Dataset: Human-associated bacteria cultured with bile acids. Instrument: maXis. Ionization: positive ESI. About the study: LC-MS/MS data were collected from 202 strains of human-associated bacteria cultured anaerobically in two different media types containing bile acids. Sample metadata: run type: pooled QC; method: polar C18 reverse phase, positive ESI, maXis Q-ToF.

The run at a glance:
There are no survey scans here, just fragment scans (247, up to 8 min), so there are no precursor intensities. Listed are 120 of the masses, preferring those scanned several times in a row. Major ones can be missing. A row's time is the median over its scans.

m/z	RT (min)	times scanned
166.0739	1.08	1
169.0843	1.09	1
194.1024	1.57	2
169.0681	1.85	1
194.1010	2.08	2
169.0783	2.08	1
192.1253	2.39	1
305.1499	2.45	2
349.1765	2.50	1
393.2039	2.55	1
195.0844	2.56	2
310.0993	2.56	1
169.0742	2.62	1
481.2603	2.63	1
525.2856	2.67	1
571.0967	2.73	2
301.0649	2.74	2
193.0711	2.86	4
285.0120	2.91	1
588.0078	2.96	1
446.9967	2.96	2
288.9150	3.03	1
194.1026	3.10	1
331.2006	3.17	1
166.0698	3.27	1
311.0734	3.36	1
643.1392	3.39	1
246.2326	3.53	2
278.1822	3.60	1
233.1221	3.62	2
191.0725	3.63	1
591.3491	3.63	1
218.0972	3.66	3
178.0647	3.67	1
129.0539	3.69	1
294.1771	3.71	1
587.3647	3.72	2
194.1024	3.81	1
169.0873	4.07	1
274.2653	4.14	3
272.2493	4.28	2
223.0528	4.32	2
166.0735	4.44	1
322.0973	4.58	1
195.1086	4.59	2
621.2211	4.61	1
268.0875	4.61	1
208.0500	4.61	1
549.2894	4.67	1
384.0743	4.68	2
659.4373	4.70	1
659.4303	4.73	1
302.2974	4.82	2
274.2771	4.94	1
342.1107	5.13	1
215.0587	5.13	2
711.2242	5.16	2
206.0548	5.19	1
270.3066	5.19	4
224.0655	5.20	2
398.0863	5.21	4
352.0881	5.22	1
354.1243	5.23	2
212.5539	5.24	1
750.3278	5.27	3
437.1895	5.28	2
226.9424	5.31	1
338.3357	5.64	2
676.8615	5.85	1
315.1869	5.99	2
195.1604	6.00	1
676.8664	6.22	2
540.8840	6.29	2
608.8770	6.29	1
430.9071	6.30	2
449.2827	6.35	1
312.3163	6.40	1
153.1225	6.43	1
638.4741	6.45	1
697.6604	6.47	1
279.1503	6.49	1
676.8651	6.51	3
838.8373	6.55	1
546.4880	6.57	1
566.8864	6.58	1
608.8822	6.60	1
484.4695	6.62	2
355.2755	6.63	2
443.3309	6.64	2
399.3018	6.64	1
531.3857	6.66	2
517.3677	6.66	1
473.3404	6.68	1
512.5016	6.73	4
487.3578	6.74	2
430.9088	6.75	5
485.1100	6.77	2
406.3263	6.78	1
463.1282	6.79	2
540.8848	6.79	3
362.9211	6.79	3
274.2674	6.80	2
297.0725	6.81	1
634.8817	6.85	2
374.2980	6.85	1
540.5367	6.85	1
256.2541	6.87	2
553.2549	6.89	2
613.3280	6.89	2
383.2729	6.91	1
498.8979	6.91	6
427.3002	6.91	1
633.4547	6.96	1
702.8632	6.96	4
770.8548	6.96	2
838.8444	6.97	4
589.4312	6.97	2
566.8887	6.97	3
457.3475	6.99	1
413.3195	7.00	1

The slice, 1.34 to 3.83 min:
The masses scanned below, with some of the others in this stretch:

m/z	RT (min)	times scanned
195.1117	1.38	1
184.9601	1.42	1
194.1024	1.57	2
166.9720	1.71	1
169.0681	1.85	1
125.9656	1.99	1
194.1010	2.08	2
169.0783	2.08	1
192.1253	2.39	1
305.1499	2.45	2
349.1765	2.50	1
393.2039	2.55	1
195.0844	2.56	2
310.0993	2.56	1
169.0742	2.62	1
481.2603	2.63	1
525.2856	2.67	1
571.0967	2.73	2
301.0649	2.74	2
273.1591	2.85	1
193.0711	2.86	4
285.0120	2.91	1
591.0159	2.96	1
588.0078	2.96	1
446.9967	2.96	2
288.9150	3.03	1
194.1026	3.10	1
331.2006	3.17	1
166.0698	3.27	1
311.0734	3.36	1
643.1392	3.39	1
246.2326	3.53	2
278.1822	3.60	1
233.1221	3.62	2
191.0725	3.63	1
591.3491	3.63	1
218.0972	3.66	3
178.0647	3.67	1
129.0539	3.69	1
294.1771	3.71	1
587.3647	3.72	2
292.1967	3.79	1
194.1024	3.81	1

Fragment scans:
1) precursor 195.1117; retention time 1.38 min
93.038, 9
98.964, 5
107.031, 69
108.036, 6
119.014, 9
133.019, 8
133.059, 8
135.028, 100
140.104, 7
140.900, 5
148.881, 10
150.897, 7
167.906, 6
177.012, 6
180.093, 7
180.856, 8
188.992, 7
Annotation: Best ion formula, uncertain: C10H15N2O2+. A better scan would help confirm this. Some main peaks are unassigned, so the spectrum may be mixed.

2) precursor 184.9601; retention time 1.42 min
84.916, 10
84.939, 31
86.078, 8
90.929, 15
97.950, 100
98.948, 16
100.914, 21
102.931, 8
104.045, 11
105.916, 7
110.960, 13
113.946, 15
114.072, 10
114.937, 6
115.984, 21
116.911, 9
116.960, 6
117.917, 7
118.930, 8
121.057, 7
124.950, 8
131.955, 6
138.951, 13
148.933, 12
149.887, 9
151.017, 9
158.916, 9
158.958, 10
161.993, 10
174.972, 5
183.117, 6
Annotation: Likely inorganic or metal-containing ion.

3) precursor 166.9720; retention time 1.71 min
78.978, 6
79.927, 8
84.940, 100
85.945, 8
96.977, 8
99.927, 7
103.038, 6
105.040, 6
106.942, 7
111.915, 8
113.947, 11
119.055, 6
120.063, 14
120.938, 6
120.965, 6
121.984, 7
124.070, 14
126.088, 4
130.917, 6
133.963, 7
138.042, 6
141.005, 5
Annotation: Likely inorganic or metal-containing ion.

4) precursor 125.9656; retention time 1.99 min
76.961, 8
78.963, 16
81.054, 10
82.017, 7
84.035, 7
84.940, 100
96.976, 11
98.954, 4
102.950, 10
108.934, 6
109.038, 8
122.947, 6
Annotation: Likely inorganic or metal-containing ion.

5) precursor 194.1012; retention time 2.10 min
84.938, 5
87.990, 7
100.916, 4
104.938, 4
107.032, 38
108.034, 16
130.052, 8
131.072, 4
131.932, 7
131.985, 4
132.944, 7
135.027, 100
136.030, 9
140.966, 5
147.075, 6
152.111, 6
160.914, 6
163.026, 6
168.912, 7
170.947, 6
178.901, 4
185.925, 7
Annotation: Losses from the precursor: C3H9N to 135.027.

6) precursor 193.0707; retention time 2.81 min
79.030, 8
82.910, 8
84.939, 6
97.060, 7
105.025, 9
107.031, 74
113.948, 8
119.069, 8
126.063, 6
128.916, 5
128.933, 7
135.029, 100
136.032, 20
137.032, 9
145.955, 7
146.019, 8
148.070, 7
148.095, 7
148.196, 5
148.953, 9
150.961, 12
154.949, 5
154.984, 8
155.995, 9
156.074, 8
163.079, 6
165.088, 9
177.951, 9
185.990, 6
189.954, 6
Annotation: Best ion formula, uncertain: C7H13O6+. Some main peaks are unassigned, so the spectrum may be mixed.

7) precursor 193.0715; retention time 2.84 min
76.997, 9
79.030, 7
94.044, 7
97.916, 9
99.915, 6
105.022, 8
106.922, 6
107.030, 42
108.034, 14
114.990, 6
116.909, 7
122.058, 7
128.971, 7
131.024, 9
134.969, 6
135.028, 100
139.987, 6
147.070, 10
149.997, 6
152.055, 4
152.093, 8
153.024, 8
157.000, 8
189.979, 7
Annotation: Best ion formula, uncertain: C7H13O6+. A better scan would help confirm this.
Assigned peaks:
135.028 C4H7O5+ (C3H6O lost)

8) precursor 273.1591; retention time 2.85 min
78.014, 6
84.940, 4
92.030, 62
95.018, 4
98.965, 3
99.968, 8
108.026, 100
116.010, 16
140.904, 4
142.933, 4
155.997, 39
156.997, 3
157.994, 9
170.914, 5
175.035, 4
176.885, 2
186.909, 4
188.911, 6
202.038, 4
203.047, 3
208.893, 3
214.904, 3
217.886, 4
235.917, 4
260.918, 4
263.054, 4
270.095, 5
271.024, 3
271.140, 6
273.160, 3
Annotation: Best ion formula, uncertain: C16H21N2O2+. A better scan would help confirm this. Some main peaks are unassigned, so the spectrum may be mixed.

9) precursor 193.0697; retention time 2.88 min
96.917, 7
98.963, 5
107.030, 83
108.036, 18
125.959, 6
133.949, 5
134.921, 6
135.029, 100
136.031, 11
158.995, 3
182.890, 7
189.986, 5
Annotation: Best ion formula, uncertain: C7H13O6+. A better scan would help confirm this. Some main peaks are unassigned, so the spectrum may be mixed.

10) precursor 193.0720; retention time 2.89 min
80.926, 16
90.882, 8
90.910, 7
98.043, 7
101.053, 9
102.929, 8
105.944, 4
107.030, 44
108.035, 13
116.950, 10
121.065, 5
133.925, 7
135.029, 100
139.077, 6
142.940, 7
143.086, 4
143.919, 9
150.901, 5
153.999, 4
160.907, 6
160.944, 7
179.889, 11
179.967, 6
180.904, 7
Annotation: Best ion formula, uncertain: C7H13O6+. A better scan would help confirm this.
Assigned peaks:
135.029 C4H7O5+ (C3H6O lost)

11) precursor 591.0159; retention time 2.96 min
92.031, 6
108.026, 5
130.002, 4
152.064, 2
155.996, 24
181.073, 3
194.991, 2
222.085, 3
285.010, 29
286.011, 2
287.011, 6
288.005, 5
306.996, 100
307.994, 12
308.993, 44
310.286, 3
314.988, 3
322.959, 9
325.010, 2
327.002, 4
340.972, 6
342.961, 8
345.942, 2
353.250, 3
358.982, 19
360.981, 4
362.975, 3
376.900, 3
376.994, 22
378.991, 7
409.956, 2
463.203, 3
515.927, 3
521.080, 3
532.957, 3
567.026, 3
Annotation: Best ion formula, uncertain: C20H18Cl2N8NaO4S2+. A better scan would help confirm this.
Assigned peaks:
155.996 C5H3ClN3O+

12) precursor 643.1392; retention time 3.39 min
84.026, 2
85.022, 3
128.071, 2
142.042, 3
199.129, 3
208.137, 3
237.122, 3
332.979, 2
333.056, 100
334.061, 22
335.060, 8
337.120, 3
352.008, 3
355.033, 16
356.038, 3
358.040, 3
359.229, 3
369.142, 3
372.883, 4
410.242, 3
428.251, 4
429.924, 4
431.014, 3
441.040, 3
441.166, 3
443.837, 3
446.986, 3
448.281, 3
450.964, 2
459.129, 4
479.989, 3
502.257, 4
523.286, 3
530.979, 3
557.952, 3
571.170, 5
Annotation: Best ion formula, uncertain: C24H28N8NaO8S2+. A better scan would help confirm this.

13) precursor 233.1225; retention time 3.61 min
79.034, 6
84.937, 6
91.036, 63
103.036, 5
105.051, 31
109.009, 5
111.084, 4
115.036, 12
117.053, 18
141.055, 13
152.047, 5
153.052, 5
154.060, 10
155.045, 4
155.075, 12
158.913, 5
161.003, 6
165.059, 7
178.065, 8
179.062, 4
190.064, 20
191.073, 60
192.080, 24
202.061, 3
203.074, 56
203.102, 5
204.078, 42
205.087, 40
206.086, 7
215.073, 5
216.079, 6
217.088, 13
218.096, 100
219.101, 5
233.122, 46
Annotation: Losses from the precursor: C6H6 to 155.075.

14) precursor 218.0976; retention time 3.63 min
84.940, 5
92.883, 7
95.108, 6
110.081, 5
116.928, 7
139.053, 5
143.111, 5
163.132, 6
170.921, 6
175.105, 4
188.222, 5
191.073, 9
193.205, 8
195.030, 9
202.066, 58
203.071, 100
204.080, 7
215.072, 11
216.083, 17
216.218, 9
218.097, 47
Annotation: Best ion formula, uncertain: C16H12N+. A better scan would help confirm this.

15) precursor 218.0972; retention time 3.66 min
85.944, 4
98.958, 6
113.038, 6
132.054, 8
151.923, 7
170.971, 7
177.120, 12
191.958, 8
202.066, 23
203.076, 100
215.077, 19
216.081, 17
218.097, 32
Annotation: Best ion formula, uncertain: C16H12N+. A better scan would help confirm this.

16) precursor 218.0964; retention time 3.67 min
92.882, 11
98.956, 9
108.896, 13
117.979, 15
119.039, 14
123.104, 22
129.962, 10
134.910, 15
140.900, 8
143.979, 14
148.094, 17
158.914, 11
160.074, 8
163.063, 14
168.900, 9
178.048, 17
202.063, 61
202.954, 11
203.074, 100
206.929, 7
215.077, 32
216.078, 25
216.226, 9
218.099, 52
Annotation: Best ion formula, uncertain: C16H12N+. A better scan would help confirm this.

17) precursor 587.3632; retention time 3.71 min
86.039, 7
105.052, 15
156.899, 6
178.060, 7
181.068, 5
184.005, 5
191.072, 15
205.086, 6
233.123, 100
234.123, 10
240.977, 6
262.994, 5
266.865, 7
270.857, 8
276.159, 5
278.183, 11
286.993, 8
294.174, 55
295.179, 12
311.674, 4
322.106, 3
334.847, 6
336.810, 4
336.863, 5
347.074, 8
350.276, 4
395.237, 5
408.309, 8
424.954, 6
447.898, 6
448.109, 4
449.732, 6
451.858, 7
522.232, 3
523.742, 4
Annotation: Best ion formula, uncertain: C40H47N2O2+. A better scan would help confirm this. Some main peaks are unassigned, so the spectrum may be mixed.

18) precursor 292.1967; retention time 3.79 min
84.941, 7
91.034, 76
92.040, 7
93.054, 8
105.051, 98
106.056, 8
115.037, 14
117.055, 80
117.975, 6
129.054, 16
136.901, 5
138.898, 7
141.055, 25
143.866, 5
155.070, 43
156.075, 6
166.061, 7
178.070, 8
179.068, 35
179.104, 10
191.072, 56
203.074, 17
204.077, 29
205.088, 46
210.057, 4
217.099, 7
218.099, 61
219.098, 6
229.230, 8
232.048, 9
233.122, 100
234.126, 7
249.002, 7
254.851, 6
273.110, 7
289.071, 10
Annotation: Losses from the precursor: C3H9N to 233.122.

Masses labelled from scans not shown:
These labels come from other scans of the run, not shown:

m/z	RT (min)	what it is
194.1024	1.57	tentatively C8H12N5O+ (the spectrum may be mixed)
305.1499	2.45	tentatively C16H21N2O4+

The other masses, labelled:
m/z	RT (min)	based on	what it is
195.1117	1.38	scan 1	tentatively C10H15N2O2+ (the spectrum may be mixed)
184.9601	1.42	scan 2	probably an inorganic or metal-containing ion
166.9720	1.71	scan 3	probably an inorganic or metal-containing ion
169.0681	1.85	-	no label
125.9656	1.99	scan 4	probably an inorganic or metal-containing ion
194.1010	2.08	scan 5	no label
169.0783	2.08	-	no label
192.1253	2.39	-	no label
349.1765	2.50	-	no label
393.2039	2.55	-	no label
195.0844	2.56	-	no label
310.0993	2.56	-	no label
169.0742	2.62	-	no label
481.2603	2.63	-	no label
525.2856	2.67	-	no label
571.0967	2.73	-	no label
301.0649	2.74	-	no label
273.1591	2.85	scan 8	tentatively C16H21N2O2+ (the spectrum may be mixed)
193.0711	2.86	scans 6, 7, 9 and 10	tentatively C7H13O6+ (the spectrum may be mixed)
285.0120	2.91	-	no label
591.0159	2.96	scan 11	tentatively C20H18Cl2N8NaO4S2+
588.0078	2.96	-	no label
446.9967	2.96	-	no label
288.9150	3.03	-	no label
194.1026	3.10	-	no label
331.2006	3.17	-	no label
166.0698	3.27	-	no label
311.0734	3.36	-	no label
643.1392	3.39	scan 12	tentatively C24H28N8NaO8S2+
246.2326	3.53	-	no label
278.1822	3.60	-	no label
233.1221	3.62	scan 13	no label
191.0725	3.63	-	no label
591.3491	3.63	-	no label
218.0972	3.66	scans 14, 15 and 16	tentatively C16H12N+
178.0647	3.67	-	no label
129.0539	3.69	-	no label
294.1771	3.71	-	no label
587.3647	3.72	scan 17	tentatively C40H47N2O2+ (the spectrum may be mixed)
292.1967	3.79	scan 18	no label
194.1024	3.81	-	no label